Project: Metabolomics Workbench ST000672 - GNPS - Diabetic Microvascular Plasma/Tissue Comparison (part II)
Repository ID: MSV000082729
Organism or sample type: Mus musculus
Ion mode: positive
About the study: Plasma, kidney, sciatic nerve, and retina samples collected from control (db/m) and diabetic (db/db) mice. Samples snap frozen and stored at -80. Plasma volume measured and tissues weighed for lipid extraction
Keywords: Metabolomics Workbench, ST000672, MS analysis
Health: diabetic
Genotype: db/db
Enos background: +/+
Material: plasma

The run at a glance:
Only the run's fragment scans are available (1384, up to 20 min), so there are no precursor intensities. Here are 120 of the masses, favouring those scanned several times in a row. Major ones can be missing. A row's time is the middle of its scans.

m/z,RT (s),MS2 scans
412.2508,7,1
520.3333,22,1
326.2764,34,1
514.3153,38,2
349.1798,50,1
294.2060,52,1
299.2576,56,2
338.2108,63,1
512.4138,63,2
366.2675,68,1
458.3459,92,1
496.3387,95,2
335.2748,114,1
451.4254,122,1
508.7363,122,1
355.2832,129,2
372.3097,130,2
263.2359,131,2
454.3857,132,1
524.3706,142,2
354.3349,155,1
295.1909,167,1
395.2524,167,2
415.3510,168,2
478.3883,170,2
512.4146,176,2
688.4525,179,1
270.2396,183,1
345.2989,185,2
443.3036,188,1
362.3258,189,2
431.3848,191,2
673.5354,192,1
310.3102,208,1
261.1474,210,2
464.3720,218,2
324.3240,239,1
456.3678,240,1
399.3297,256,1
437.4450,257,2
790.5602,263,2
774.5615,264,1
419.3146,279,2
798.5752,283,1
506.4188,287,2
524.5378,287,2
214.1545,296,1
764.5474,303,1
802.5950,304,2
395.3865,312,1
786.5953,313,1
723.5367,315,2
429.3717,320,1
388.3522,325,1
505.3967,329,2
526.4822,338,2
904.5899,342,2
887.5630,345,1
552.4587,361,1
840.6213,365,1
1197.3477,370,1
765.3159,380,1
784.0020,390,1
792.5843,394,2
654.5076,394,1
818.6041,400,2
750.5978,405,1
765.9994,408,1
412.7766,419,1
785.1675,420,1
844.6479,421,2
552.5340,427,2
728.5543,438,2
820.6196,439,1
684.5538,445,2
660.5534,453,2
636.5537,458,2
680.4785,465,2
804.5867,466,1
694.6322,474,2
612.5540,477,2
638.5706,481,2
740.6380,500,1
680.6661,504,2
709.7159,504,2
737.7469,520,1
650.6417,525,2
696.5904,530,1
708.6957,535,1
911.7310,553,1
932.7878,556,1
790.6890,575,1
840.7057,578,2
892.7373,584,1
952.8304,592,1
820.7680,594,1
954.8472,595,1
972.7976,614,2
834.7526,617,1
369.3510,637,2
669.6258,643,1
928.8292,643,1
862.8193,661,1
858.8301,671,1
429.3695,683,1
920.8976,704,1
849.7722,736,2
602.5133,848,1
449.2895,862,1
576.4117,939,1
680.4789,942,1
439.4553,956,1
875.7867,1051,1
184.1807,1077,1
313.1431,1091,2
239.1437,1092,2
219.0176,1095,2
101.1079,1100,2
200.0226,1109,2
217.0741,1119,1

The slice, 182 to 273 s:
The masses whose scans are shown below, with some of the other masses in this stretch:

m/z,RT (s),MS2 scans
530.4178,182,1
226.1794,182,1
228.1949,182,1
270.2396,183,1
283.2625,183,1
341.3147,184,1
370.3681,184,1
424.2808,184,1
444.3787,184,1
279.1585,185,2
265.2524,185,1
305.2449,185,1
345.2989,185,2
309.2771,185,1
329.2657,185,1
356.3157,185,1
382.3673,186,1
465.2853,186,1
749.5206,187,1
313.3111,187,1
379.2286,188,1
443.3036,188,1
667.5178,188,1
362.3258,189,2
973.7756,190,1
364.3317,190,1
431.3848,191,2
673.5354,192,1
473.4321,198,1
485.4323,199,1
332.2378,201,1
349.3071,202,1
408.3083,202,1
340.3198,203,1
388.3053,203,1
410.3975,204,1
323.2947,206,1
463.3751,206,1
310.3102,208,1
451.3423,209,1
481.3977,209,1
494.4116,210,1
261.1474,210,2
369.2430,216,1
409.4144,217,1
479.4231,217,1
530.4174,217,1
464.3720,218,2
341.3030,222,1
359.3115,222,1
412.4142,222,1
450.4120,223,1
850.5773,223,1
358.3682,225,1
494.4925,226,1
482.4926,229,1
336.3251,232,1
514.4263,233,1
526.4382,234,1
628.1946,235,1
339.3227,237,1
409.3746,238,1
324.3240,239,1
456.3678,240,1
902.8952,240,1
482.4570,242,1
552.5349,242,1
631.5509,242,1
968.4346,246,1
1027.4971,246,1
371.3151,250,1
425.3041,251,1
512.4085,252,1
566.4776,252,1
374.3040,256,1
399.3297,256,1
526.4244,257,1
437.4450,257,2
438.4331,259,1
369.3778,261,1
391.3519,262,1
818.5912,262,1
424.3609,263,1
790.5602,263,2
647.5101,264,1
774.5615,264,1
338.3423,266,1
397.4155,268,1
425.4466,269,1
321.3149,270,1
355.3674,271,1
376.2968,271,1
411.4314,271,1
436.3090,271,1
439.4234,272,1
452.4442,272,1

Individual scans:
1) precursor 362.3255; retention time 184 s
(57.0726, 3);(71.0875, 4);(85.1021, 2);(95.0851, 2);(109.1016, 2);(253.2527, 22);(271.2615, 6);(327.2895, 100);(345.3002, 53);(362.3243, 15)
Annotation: Probably MG 17:0, C20H40O4, as [M+NH4]+. (p = 0.83).
Annotated peaks:
- 253.2527 = C17H33O+
- 271.2615 = C17H35O2+ (C3H9NO2 lost)
- 327.2895 = C20H39O3+ (H2O + NH3 lost)
- 345.3002 = C20H41O4+ (NH3 lost)
- 362.3243 = C20H44NO4+ precursor

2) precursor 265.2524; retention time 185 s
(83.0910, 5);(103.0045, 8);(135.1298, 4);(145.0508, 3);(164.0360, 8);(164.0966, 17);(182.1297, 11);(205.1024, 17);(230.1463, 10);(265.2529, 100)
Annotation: Ion formula probably C18H33O+. A better scan would help confirm this.

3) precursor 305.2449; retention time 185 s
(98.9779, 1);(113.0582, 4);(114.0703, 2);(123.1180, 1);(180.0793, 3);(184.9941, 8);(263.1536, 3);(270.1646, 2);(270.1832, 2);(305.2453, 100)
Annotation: Ion formula probably C18H34NaO2+. Another ion of the same compound would help confirm this.

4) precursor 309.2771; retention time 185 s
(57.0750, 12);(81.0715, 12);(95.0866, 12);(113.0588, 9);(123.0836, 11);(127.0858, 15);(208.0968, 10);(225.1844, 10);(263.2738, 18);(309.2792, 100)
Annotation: Ion C20H37O2+, likely [M+H]+ of C20H36O2; structure open.

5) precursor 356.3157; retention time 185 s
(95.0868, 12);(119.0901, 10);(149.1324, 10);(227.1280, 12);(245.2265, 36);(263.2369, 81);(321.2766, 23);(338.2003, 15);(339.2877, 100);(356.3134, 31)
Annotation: Ion formula C21H42NO3+; adduct and structure open. (p = 0.98).
Structure candidates for C21H38O3 [M+NH4]+, most likely first:
- 27% prop-2-enyl 8-(3-octyloxiran-2-yl)octanoate, C=CCOC(=O)CCCCCCCC1OC1CCCCCCCC
- 4% CC(CCCC1(C)COC(C)(C)O1)C1CCC2C(O)CCCC12C
- 69% not listed
Annotated peaks:
- 149.1324 = C11H17+
- 245.2265 = C18H29+
- 263.2369 = C18H31O+
- 339.2877 = C21H39O3+ (NH3 lost)
- 356.3134 = C21H42NO3+ precursor

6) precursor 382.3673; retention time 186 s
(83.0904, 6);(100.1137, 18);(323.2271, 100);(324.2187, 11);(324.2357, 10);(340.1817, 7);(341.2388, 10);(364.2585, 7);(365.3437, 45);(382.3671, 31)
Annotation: Ion formula probably C24H48NO2+. A better scan would help confirm this.

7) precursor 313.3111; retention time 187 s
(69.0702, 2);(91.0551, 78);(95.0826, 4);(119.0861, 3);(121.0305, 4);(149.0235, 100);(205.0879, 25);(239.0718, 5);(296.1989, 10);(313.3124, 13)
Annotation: Ion formula probably C20H41O2+. Much of the strong signal is not assigned to this ion.

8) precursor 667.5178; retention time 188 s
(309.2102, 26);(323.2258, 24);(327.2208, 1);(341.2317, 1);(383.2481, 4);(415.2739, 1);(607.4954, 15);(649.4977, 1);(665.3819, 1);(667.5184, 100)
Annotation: Candidate ion formulas, none certain: C36H77O6P2+ 0.29. Neutral losses: C2H4O2 to 607.4954.

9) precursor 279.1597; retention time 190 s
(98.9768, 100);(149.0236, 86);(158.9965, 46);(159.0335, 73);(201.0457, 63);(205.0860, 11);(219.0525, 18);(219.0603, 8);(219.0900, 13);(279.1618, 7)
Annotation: Likely calcium adduct ion: CaC10H27N2O4+. (p = 0.73)

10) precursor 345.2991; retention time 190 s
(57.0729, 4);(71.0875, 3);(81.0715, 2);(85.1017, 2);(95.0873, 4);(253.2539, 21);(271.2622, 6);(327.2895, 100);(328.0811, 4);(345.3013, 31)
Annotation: Comes out with scan 1, and the two masses fit one molecule, C20H40O4, as [M+NH4]+ there and [M+H]+ here. Tentatively the lipid MG 17:0 (C20H40O4, [M+H]+). (p = 0.62).
Annotated peaks:
- 253.2539 = C17H33O+ (C3H8O3 lost)
- 271.2622 = C17H35O2+ (C3H6O2 lost)
- 327.2895 = C20H39O3+ (H2O lost)
- 345.3013 = C20H41O4+ precursor

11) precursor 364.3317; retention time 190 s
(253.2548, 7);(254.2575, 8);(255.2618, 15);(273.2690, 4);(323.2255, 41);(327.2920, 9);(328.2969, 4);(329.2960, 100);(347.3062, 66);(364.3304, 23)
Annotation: Neutral losses: NH3 to 347.3062, H2O + NH3 to 329.2960.

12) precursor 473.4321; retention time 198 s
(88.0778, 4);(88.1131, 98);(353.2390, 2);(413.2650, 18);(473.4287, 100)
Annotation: Candidate ion formulas, none certain: C27H57N2O4+ 0.09. Low-mass fragments fit 88.1131 C5H14N+.

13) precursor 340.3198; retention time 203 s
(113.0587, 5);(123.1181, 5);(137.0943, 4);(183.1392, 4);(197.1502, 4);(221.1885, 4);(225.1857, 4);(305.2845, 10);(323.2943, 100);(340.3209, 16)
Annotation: Ion formula C21H42NO2+; adduct and structure open. (p = 0.99).
Annotated peaks:
- 113.0587 = C6H9O2+
- 183.1392 = C11H19O2+
- 225.1857 = C14H25O2+
- 305.2845 = C21H37O+ (H2O + NH3 lost)
- 323.2943 = C21H39O2+ (NH3 lost)
- 340.3209 = C21H42NO2+ precursor

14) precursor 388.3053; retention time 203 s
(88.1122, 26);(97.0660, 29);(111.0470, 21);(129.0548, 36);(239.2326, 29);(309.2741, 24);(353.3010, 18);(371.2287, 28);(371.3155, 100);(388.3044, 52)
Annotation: Low-mass fragments fit 97.0660 C6H9O+, 88.1122 C5H14N+.

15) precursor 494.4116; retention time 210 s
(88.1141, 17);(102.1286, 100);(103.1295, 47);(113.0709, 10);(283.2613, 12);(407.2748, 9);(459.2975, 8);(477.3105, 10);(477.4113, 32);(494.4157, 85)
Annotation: Low-mass fragments fit 113.0709 C5H9N2O+, 102.1286 C6H16N+.

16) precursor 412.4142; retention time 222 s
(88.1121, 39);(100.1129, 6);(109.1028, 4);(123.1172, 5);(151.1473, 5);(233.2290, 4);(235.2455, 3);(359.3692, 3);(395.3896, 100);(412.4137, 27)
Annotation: Ion formula C26H54NO2+; adduct and structure open. (p = 1.00). Likely class: Fatty Acyls.
Annotated peaks:
- 123.1172 = C9H15+
- 151.1473 = C11H19+
- 395.3896 = C26H51O2+ (NH3 lost)
- 412.4137 = C26H54NO2+ precursor

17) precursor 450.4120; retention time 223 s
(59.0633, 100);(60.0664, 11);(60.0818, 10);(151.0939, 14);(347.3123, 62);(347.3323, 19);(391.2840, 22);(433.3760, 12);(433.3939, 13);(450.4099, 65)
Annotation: Low-mass fragments fit 60.0818 C3H10N+.

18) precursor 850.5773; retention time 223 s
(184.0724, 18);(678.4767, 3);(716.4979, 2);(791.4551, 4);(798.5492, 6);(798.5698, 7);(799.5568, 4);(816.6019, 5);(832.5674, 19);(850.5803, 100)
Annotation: Neutral losses: H2O to 832.5674.

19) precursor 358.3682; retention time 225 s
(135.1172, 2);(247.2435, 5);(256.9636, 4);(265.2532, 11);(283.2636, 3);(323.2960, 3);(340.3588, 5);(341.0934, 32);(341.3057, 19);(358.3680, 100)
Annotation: Ion formula probably C22H48NO2+. This spectrum alone may not be enough to confirm it.

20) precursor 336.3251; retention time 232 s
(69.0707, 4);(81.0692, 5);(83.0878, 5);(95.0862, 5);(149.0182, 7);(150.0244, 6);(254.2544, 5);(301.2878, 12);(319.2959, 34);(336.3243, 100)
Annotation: Ion formula probably C22H42NO+.

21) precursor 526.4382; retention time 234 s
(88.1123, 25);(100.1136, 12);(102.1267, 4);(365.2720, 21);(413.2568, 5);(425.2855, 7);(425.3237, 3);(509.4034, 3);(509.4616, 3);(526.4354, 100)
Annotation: Low-mass fragments fit 102.1267 C6H16N+, 88.1123 C5H14N+.

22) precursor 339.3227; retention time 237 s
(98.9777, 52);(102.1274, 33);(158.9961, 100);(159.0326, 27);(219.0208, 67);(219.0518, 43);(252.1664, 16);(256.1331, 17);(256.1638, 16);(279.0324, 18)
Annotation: Low-mass fragments fit 102.1274 C6H16N+.

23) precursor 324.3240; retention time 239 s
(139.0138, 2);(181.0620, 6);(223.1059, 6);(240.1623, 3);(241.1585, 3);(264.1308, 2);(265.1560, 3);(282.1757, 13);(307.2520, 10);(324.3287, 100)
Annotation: No confident match or formula.

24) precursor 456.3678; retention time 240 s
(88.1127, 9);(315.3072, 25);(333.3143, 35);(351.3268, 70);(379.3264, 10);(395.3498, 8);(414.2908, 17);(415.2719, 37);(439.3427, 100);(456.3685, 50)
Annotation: Ion C26H50NO5+, likely [M+NH4]+ of C26H46O5; structure open. (p = 0.86).
Structure candidates for C26H46O5 [M+NH4]+, most likely first:
- 23% CCCCCCCCCCCCCCCCCC=C1CC(CO)(COC(C)=O)OC1=O
- 77% not listed
Annotated peaks:
- 333.3143 = C23H41O+
- 351.3268 = C23H43O2+
- 395.3498 = C25H47O3+ (CH3NO2 lost)
- 439.3427 = C26H47O5+ (NH3 lost)
- 456.3685 = C26H50NO5+ precursor

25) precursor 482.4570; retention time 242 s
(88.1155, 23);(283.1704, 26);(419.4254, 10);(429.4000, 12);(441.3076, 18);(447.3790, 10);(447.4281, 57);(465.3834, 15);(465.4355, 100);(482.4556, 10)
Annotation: Ion formula probably C30H60NO3+. A better scan would help confirm this.

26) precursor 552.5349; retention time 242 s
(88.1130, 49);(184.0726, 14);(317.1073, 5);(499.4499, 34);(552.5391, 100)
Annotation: Ion formula probably C35H70NO3+.

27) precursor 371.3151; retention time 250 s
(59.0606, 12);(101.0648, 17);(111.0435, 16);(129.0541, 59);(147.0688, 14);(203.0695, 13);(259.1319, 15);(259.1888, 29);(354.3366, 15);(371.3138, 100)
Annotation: Ion formula C22H43O4+; adduct and structure open. A better scan would help confirm this.

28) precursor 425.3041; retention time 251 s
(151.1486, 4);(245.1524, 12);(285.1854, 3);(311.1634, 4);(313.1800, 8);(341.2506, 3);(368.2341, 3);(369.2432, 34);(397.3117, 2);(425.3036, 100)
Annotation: Ion formula probably C28H41O3+. (p = 0.87).
Annotated peaks:
- 151.1486 = C11H19+
- 245.1524 = C16H21O2+
- 285.1854 = C19H25O2+
- 311.1634 = C20H23O3+
- 313.1800 = C20H25O3+
- 369.2432 = C24H33O3+ (C4H8 lost)
- 397.3117 = C27H41O2+ (CO lost)
- 425.3036 = C28H41O3+ precursor

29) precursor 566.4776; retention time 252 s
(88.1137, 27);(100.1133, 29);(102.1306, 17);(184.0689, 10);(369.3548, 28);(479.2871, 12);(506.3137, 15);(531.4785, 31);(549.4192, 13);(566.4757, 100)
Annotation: Ion formula probably C34H64NO5+.

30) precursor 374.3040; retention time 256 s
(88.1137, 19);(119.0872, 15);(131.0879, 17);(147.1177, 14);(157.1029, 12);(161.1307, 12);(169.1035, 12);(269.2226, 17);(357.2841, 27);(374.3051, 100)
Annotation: Ion formula probably C24H40NO2+. A better scan would help confirm this.

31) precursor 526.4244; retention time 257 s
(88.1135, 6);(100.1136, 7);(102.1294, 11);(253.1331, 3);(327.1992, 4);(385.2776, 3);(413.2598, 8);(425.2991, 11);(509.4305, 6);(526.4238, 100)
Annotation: No annotation.

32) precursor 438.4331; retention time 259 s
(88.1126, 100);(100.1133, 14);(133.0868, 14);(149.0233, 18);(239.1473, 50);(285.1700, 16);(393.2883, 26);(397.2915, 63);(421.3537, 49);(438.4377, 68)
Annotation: Low-mass fragments fit 133.0868 C6H13O3+, 100.1133 C6H14N+, 88.1126 C5H14N+.

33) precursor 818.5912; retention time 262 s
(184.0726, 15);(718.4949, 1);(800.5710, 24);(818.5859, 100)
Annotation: Ion formula probably C44H85NO10P+. A better scan would help confirm this.

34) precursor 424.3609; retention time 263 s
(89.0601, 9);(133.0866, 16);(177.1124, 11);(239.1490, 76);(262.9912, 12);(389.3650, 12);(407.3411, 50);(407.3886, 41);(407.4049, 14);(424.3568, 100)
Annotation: Low-mass fragments fit 133.0866 C6H13O3+, 89.0601 C4H9O2+. Commonly read as 133.0866 (polyethylene glycol unit), though other structures fit.

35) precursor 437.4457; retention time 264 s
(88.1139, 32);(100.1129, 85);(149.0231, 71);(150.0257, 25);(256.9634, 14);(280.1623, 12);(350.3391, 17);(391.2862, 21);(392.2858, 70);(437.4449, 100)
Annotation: Ion formula probably C28H57N2O+. A better scan would help confirm this.

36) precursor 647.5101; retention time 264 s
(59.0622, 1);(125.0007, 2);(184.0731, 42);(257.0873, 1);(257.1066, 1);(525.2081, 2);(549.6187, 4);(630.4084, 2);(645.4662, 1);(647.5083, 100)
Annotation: Level 3: SM 30:1;O2 | C35H71N2O6P | [M+H]+.
Annotated peaks:
- 125.0007 = C2H6O4P+
- 184.0731 = C5H15NO4P+
- 647.5083 = C35H72N2O6P+ precursor

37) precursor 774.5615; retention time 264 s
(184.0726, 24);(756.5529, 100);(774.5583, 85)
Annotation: Tentatively the lipid PC 34:2;O (C42H80NO9P, [M+H]+). A better scan would help confirm this. (p = 0.70).
Annotated peaks:
- 184.0726 = C5H15NO4P+
- 756.5529 = C42H79NO8P+ (H2O lost)
- 774.5583 = C42H81NO9P+ precursor

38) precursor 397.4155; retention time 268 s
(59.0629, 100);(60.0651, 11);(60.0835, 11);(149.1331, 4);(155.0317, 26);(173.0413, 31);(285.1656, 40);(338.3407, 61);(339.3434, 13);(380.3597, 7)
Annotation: Ion C25H53N2O+, likely [M]+ of C25H53N2O; structure open.

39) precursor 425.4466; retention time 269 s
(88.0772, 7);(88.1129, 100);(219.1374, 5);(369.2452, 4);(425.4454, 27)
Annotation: Candidate ion formulas, none certain: C27H57N2O+ 0.25. Low-mass fragments fit 88.1129 C5H14N+.

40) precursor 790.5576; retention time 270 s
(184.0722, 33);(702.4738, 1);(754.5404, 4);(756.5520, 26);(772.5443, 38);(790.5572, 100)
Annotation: Ion formula probably C42H81NO10P+. (p = 0.69).
Annotated peaks:
- 184.0722 = C5H15NO4P+
- 754.5404 = C42H77NO8P+ (2 H2O lost)
- 772.5443 = C42H79NO9P+ (H2O lost)
- 790.5572 = C42H81NO10P+ precursor

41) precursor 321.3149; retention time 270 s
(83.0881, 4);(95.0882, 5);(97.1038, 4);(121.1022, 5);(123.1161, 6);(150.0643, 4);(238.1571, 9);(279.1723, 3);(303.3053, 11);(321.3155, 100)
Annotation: Ion formula probably C22H41O+.

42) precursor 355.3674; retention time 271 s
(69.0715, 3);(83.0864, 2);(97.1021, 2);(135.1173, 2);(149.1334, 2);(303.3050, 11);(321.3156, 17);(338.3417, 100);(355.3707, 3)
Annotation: Ion formula C22H47N2O+; adduct and structure open. (p = 0.97).
Annotated peaks:
- 338.3417 = C22H44NO+ (NH3 lost)
- 355.3707 = C22H47N2O+ precursor

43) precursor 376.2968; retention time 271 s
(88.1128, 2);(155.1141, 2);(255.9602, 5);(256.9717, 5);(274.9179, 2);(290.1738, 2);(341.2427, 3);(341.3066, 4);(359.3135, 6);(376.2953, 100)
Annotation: Ion formula C22H43KNO+; adduct and structure open. Another ion of the same compound would help confirm this.

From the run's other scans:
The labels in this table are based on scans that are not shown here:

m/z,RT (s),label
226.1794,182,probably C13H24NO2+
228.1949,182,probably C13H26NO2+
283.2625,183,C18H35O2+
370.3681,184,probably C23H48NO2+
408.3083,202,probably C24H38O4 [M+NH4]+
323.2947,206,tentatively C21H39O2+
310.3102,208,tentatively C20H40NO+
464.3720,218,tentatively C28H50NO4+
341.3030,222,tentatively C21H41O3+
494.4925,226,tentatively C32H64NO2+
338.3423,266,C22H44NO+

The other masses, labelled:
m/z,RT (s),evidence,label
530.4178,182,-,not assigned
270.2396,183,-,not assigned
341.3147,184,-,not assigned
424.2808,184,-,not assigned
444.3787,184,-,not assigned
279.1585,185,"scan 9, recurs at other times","probably a calcium adduct ion (perhaps background, or a peak's tail)"
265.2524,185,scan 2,tentatively C18H33O+
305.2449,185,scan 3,tentatively C18H34NaO2+
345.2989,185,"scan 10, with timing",probably [M+H]+ of the molecule that gives 362.3258 (likely MG 17:0)
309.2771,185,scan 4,probably C20H36O2 [M+H]+
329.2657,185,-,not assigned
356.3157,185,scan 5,C21H42NO3+
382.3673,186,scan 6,tentatively C24H48NO2+
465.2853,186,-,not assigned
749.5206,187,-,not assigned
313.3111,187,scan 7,tentatively C20H41O2+ (the spectrum may be mixed)
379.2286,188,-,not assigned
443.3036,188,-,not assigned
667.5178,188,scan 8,not assigned
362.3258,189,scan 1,"likely MG 17:0, C20H40O4 [M+NH4]+"
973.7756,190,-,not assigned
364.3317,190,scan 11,not assigned
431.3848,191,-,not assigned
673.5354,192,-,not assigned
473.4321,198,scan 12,not assigned
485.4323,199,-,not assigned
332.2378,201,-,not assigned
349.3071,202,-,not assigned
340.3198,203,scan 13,C21H42NO2+
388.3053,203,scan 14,not assigned
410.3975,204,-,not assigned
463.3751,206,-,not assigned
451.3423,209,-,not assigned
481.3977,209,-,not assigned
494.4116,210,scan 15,not assigned
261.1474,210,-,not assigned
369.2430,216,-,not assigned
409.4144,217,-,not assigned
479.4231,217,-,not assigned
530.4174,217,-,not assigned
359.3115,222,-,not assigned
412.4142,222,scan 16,C26H54NO2+
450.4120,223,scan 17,not assigned
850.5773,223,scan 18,not assigned
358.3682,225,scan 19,tentatively C22H48NO2+
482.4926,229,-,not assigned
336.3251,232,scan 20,tentatively C22H42NO+
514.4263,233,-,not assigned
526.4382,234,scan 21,not assigned
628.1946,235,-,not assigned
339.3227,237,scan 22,not assigned
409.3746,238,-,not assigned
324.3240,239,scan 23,not assigned
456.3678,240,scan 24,probably C26H46O5 [M+NH4]+
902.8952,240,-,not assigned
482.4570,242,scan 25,tentatively C30H60NO3+
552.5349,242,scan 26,tentatively C35H70NO3+
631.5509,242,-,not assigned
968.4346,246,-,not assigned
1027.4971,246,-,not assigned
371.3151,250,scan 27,probably C22H43O4+
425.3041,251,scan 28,tentatively C28H41O3+
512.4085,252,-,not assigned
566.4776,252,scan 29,tentatively C34H64NO5+
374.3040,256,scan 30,tentatively C24H40NO2+
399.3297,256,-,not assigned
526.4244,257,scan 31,not assigned
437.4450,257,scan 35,tentatively C28H57N2O+
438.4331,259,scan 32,not assigned
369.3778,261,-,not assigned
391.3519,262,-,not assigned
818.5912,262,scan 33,tentatively C44H85NO10P+
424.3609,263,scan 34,not assigned
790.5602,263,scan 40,tentatively C42H81NO10P+
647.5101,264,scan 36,"SM 30:1;O2, C35H71N2O6P [M+H]+"
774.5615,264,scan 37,"tentatively PC 34:2;O, C42H80NO9P [M+H]+"
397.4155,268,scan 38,probably C25H53N2O [M]+
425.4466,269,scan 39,not assigned
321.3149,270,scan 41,tentatively C22H41O+
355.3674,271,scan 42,C22H47N2O+
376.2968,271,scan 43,probably C22H43KNO+
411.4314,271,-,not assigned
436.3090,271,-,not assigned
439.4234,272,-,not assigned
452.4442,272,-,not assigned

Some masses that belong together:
- At 189 s, 2 masses probably come from one molecule, likely MG 17:0 (C20H40O4): 362.3258 [M+NH4]+ and 345.2989 [M+H]+.